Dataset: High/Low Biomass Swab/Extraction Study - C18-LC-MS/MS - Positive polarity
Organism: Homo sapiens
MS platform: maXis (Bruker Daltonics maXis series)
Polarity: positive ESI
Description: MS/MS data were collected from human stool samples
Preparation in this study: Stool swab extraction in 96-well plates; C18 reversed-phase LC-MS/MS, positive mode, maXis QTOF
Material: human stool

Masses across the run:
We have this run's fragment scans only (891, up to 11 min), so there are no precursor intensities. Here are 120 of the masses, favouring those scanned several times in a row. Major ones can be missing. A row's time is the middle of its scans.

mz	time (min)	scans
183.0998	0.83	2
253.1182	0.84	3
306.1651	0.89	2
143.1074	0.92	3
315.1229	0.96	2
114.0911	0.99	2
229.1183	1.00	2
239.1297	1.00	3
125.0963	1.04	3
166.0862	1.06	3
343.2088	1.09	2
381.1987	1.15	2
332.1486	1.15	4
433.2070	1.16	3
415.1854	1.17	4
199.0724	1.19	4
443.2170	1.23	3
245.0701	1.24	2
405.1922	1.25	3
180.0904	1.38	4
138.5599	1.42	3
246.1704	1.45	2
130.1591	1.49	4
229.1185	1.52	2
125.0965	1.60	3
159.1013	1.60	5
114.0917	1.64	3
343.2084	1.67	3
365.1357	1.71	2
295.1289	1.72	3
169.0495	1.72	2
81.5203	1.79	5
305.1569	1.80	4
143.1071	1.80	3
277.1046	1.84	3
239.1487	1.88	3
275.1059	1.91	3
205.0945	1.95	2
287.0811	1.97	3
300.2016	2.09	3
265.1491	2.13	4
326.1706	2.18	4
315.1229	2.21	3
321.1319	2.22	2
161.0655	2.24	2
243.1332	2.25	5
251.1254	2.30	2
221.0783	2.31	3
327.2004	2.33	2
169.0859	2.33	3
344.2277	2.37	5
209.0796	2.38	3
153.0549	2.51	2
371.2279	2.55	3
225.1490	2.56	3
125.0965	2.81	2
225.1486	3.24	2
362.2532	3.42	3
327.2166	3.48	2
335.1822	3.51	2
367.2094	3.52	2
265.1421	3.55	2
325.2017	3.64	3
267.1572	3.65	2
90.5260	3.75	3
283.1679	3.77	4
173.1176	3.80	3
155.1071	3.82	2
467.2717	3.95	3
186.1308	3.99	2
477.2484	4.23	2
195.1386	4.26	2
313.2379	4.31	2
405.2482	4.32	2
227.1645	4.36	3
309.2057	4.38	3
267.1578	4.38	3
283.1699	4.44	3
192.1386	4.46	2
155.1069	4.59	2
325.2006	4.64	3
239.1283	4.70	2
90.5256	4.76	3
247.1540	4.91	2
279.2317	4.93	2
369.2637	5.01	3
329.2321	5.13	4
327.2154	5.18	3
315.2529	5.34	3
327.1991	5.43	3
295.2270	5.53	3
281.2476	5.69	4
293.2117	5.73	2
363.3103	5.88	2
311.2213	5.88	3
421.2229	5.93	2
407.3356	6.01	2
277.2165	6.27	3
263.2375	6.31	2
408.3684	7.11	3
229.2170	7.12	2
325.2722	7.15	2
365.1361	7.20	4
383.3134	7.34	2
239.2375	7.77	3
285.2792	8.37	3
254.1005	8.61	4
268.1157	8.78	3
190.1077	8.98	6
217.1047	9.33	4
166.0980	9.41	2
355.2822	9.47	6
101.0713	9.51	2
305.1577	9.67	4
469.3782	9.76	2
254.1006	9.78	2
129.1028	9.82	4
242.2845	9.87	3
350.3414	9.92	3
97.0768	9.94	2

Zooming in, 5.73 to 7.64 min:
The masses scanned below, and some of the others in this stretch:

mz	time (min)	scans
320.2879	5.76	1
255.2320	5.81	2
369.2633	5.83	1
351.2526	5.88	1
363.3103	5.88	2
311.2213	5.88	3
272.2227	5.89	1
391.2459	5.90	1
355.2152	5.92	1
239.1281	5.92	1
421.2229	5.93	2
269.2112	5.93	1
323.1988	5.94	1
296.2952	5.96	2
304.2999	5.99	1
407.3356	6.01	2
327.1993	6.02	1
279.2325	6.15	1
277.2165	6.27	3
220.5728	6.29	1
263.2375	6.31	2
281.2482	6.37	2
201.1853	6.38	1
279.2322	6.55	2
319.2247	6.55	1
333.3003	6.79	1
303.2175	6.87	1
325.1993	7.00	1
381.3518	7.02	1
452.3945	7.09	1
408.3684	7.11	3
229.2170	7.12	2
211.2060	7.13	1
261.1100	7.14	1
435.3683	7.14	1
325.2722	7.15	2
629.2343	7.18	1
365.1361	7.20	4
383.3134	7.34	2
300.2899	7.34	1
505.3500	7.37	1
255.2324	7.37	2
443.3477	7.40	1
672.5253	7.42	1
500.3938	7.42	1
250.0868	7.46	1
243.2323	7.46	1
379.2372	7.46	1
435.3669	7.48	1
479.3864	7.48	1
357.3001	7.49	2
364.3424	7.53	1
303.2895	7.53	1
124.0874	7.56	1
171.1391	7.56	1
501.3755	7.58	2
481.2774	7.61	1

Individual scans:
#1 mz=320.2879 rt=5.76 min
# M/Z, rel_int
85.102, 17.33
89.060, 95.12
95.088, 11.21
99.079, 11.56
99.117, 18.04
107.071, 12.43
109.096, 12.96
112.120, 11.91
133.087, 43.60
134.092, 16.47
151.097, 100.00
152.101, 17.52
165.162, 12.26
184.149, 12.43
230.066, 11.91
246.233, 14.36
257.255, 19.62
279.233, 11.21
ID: Fragments with one fitting formula: 99.117 C7H15+, 89.060 C4H9O2+, 85.102 C6H13+.

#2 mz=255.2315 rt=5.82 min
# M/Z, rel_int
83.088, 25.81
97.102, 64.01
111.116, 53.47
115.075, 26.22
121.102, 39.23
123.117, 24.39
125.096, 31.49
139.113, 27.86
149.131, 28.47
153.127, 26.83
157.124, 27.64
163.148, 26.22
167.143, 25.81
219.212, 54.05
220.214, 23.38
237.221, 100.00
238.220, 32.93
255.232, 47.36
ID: Ion formula C16H31O2+; adduct and structure open.
Peaks: 97.102 = C7H13+ | 111.116 = C8H15+ | 115.075 = C6H11O2+ | 121.102 = C9H13+ | 123.117 = C9H15+ | 125.096 = C8H13O+ | 139.113 = C9H15O+ | 153.127 = C10H17O+ | 157.124 = C9H17O2+ loss of C7H14 | 167.143 = C11H19O+ loss of C5H12O | 219.212 = C16H27+ loss of 2 H2O | 237.221 = C16H29O+ loss of H2O | 255.232 = precursor

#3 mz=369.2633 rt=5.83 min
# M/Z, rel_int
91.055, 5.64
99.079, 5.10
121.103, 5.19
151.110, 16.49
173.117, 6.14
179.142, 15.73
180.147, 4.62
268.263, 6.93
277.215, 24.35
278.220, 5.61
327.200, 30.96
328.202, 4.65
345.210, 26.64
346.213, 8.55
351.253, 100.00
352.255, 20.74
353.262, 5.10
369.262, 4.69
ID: Ion formula C21H37O5+; adduct and structure open.
Peaks: 91.055 = C7H7+ | 173.117 = C9H17O3+ | 179.142 = C12H19O+ | 277.215 = C18H29O2+ loss of C3H8O3 | 351.253 = C21H35O4+ loss of H2O | 369.262 = precursor

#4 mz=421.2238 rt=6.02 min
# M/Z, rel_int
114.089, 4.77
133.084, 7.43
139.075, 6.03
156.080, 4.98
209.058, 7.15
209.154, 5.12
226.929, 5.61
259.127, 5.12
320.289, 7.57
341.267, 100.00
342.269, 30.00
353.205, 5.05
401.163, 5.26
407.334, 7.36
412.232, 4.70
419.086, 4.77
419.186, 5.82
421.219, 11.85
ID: Likely formula C18H38O7S ([M+Na]+, ion C18H38NaO7S+). This scan alone may not settle the call.
Peaks: 139.075 = C8H11O2+ | 209.154 = C13H21O2+ | 341.267 = C18H38NaO4+ loss of SO3 | 421.219 = precursor
Chance of each structure for C18H38O7S [M+Na]+: 2-[2-(2-dodecoxyethoxy)ethoxy]ethyl hydrogen sulfate, CCCCCCCCCCCCOCCOCCOCCOS(=O)(=O)O, p=41% | something else, p=59%

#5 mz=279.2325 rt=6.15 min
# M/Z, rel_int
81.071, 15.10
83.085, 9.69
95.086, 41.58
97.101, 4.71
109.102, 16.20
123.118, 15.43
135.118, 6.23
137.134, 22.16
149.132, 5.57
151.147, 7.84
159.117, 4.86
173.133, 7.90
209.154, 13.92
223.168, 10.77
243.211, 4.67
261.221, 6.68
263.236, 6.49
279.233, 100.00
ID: [M+H]+ of C18H30O2. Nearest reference: FA 18:3; the fit is partial.
Peaks: 81.071 = C6H9+ | 83.085 = C6H11+ | 95.086 = C7H11+ | 97.101 = C7H13+ | 109.102 = C8H13+ | 123.118 = C9H15+ | 135.118 = C10H15+ | 137.134 = C10H17+ | 149.132 = C11H17+ | 151.147 = C11H19+ | 209.154 = C13H21O2+ loss of C5H10 | 223.168 = C14H23O2+ loss of C4H8 | 243.211 = C18H27+ loss of 2 H2O | 261.221 = C18H29O+ loss of H2O | 279.233 = precursor

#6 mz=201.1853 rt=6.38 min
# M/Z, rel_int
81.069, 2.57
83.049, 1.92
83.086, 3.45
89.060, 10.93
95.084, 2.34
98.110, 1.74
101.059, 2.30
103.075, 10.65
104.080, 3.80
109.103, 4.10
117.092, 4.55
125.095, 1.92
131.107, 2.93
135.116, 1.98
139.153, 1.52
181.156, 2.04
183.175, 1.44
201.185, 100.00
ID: Ion formula C12H25O2+; adduct and structure open.
Peaks: 81.069 = C6H9+ | 83.049 = C5H7O+ | 83.086 = C6H11+ | 101.059 = C5H9O2+ | 103.075 = C5H11O2+ loss of C7H14 | 117.092 = C6H13O2+ loss of C6H12 | 131.107 = C7H15O2+ loss of C5H10 | 135.116 = C10H15+ | 183.175 = C12H23O+ loss of H2O | 201.185 = precursor

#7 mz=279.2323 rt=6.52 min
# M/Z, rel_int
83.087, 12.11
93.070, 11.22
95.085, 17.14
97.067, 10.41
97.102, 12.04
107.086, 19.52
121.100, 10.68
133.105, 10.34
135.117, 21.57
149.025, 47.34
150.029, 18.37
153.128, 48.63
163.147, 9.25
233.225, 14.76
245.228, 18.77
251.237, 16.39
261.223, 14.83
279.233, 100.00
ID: Ion formula C18H31O2+; adduct and structure open.
Peaks: 83.087 = C6H11+ | 93.070 = C7H9+ | 95.085 = C7H11+ | 97.102 = C7H13+ | 107.086 = C8H11+ | 121.100 = C9H13+ | 135.117 = C10H15+ | 153.128 = C10H17O+ | 233.225 = C17H29+ loss of CH2O2 | 251.237 = C17H31O+ loss of CO | 261.223 = C18H29O+ loss of H2O | 279.233 = precursor

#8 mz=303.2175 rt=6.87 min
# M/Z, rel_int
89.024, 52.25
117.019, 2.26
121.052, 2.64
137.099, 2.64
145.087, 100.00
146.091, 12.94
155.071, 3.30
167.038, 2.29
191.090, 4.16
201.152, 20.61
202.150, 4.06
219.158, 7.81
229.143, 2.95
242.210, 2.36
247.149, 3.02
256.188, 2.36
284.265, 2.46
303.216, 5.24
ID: Likely formula C16H30O5 ([M+H]+, ion C16H31O5+).
Peaks: 89.024 = C3H5O3+ | 145.087 = C7H13O3+ | 191.090 = C8H15O5+ | 219.158 = C11H23O4+ loss of C5H8O | 303.216 = precursor
Chance of each structure for C16H30O5 [M+H]+: dibutyl 2-butoxybutanedioate, CCCCOC(=O)CC(OCCCC)C(=O)OCCCC, p=50% | bis(2-methylpropyl) 2-(2-methylpropoxy)butanedioate, CC(C)COC(=O)CC(OCC(C)C)C(=O)OCC(C)C, p=15% | something else, p=35%

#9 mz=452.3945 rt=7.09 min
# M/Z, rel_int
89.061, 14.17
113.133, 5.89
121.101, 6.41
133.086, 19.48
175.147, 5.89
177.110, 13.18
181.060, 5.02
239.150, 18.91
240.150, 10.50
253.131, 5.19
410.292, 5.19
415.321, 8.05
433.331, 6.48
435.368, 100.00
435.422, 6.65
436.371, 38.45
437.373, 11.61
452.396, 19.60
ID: Likely formula C24H50O6 ([M+NH4]+, ion C24H54NO6+). Likely class: Organooxygen compounds.
Peaks: 113.133 = C8H17+ | 121.101 = C9H13+ | 175.147 = C13H19+ | 239.150 = C10H23O6+ | 435.368 = C24H51O6+ loss of NH3 | 452.396 = precursor
Chance of each structure for C24H50O6 [M+NH4]+: CCCCCCCCCCCCCCOCCOCCOCCOCCOCCO, p=52% | something else, p=48%

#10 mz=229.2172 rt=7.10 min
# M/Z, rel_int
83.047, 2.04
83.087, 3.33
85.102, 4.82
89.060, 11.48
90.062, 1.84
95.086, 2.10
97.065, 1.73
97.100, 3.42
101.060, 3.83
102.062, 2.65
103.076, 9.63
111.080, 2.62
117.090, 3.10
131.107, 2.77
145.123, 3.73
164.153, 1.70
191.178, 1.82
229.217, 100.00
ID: Likely the lipid FA 14:0 (C14H28O2, [M+H]+).
Peaks: 83.087 = C6H11+ | 85.102 = C6H13+ | 95.086 = C7H11+ | 97.065 = C6H9O+ | 97.100 = C7H13+ | 101.060 = C5H9O2+ | 103.076 = C5H11O2+ | 111.080 = C7H11O+ | 117.090 = C6H13O2+ | 131.107 = C7H15O2+ loss of C7H14 | 145.123 = C8H17O2+ loss of C6H12 | 229.217 = precursor

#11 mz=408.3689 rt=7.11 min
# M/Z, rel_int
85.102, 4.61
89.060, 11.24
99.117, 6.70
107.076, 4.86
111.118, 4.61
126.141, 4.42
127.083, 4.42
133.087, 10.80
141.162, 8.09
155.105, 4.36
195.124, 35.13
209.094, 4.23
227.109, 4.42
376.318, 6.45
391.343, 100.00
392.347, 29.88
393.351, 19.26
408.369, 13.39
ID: [M+NH4]+ of C22H46O5; a weak lead is 2-[2-[2-(2-tetradecoxyethoxy)ethoxy]ethoxy]ethanol, CCCCCCCCCCCCCCOCCOCCOCCOCCO or something close to it. Likely class: Organooxygen compounds.
Peaks: 85.102 = C6H13+ | 99.117 = C7H15+ | 111.118 = C8H15+ | 195.124 = C8H19O5+ | 391.343 = C22H47O5+ loss of NH3 | 408.369 = precursor

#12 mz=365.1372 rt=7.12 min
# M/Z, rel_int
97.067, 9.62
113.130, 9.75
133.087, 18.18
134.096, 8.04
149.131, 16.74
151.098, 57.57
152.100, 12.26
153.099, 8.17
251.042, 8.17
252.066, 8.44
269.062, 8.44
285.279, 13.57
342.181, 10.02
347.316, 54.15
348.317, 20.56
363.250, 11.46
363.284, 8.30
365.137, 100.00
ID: Tentative composition C20H22NaO5+. Another ion of the same compound would help confirm this.

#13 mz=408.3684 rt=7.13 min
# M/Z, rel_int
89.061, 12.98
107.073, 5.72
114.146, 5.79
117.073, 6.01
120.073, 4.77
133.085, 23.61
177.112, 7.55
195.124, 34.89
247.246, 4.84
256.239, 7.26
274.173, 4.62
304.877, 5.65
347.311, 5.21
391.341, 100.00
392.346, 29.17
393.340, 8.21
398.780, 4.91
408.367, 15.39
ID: Precursor loses NH3 to 391.341. Fragments with one fitting formula: 89.061 C4H9O2+.

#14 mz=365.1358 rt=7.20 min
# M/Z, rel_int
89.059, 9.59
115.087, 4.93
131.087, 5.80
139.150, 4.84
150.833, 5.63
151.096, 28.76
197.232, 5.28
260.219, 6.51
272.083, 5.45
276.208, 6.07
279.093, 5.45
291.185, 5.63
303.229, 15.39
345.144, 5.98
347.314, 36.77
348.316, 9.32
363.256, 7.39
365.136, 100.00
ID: Tentative composition C20H22NaO5+. Another ion of the same compound would help confirm this.

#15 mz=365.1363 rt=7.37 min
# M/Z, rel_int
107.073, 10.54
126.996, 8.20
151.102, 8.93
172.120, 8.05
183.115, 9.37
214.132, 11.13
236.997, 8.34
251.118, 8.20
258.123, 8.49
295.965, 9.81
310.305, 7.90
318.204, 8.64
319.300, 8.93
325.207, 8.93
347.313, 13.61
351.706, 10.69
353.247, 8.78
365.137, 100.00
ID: Ion formula C20H22NaO5+; adduct and structure open. Another ion of the same compound would help confirm this.

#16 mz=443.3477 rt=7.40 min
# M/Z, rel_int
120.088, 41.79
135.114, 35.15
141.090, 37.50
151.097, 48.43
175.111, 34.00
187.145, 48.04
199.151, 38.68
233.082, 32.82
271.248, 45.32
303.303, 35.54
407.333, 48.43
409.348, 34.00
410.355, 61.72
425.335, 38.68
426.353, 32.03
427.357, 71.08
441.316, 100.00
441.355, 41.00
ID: Precursor loses H2O to 425.335.

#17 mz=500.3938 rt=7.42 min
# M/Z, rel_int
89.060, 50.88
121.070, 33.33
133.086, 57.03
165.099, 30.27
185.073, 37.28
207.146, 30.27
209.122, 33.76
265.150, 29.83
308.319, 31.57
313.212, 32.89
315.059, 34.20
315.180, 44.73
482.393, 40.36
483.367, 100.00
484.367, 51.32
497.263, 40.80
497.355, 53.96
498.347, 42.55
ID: Tentative composition C28H54NO6+. This spectrum alone may not be enough to confirm it.

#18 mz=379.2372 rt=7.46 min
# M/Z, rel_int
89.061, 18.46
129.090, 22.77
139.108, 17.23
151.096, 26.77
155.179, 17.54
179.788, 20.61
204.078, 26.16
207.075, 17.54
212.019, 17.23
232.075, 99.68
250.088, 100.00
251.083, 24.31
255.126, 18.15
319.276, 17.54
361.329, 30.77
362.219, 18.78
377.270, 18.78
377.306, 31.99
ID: Likely Octocrylene, CCCCC(CC)COC(=O)C(C#N)=C(c1ccccc1)c1ccccc1 or a close isomer (C24H27NO2, [M+NH4]+). Much of the strong signal is not assigned to this ion.

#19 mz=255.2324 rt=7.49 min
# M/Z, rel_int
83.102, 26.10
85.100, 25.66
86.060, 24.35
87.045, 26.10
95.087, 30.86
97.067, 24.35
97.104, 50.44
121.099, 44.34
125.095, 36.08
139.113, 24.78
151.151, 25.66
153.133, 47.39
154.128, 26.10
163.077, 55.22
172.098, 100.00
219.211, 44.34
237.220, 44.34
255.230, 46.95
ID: Tentative composition C16H31O2+. Much of the strong signal is not assigned to this ion.

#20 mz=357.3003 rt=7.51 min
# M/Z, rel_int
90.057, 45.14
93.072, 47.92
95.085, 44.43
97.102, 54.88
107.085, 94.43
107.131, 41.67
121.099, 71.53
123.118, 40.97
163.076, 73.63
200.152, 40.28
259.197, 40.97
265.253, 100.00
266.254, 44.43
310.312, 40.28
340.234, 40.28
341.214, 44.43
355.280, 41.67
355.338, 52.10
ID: Ion formula C21H41O4+; adduct and structure open. Much of the strong signal is not assigned to this ion.

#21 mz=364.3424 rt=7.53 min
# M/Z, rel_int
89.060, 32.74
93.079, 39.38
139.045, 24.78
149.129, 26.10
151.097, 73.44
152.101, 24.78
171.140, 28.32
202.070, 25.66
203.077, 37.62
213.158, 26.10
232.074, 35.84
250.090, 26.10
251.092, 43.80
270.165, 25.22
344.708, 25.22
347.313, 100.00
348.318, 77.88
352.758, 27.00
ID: Tentative composition C20H46NO4+. This spectrum alone may not be enough to confirm it. Much of the strong signal is not assigned to this ion.

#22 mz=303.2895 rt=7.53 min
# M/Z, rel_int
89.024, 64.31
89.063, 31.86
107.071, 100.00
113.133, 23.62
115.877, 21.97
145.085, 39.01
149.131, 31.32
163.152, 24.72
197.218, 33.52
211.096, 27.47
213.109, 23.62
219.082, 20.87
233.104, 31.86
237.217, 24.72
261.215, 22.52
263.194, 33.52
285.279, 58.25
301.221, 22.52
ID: Tentative composition C18H39O3+.

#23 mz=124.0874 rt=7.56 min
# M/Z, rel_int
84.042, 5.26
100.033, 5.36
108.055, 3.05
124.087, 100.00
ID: Tentative composition C6H10N3+. This scan alone may not settle the call.

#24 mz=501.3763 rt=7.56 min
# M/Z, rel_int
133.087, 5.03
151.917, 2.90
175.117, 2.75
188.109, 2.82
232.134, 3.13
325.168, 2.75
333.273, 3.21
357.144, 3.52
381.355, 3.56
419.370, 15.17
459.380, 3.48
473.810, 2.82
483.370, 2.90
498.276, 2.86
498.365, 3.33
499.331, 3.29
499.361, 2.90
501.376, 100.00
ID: Ion formula C26H54NaO7+; adduct and structure open. Another ion of the same compound would help confirm this.

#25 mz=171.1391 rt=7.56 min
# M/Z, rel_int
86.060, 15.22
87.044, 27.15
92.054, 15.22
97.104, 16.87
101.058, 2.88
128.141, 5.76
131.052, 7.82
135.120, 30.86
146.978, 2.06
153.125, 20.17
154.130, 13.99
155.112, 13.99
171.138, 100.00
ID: Likely formula C10H18O2 ([M+H]+, ion C10H19O2+).

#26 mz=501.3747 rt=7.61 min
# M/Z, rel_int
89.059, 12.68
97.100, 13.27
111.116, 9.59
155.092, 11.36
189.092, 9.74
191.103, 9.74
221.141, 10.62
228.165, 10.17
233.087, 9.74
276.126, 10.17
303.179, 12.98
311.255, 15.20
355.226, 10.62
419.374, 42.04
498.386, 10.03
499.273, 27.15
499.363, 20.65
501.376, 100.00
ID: Tentative composition C26H54NaO7+. Another ion of the same compound would help confirm this.

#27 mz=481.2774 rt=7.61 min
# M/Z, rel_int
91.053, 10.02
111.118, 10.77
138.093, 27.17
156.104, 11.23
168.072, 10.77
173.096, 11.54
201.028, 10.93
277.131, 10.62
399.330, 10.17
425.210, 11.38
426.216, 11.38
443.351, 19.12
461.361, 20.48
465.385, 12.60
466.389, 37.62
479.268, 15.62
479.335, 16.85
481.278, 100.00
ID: Fragments with one fitting formula: 111.118 C8H15+.

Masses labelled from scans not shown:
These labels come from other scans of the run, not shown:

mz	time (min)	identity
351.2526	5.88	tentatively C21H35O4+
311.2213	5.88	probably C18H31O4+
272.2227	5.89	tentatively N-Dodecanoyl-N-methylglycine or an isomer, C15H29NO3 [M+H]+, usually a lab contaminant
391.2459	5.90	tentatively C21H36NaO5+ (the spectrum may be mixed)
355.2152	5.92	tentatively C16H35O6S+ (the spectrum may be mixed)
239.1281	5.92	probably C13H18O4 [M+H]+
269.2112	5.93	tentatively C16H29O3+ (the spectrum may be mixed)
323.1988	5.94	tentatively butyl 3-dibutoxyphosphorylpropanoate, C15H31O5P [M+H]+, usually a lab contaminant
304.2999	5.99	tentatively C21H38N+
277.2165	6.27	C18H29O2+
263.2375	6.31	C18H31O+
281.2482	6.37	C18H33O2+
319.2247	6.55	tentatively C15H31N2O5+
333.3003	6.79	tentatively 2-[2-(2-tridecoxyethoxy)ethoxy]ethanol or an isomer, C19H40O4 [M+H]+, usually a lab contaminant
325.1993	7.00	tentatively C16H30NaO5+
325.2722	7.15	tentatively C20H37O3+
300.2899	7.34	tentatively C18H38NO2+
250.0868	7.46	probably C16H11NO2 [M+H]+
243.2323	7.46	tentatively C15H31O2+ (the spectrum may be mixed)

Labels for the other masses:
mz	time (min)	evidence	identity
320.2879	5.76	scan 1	unlabelled
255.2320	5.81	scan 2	C16H31O2+
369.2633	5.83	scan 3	C21H37O5+
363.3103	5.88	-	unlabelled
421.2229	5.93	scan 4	probably C18H38O7S [M+Na]+
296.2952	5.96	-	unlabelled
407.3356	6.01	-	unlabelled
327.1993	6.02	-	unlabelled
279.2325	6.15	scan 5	tentatively FA 18:3 or an isomer, C18H30O2 [M+H]+
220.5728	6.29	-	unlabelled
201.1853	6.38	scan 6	C12H25O2+
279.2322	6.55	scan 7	C18H31O2+
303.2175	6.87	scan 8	probably C16H30O5 [M+H]+
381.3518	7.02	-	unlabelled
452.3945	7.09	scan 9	probably C24H50O6 [M+NH4]+
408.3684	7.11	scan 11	tentatively 2-[2-[2-(2-tetradecoxyethoxy)ethoxy]ethoxy]ethanol or an isomer, C22H46O5 [M+NH4]+, usually a lab contaminant
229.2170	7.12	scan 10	likely FA 14:0, C14H28O2 [M+H]+
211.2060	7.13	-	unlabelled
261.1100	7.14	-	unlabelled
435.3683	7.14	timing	probably [M+H]+ of the molecule that gives 452.3945 (C24H50O6)
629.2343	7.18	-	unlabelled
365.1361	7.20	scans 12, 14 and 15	tentatively C20H22NaO5+
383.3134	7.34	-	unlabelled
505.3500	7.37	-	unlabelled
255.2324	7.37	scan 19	tentatively C16H31O2+ (the spectrum may be mixed)
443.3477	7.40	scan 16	unlabelled
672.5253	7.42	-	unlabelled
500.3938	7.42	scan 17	tentatively C28H54NO6+
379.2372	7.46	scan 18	likely Octocrylene or an isomer, C24H27NO2 [M+NH4]+ (the spectrum may be mixed), usually a lab contaminant
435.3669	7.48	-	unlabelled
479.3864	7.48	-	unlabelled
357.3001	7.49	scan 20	probably C21H41O4+ (the spectrum may be mixed)
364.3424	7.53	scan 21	tentatively C20H46NO4+ (the spectrum may be mixed)
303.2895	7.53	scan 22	tentatively C18H39O3+
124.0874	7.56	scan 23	tentatively C6H10N3+
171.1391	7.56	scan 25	probably C10H18O2 [M+H]+
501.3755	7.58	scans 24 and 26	probably C26H54NaO7+
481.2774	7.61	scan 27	unlabelled

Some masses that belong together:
- At 7.09 min, 2 masses probably come from one molecule, C24H50O6: 452.3945 [M+NH4]+ and 435.3683 [M+H]+.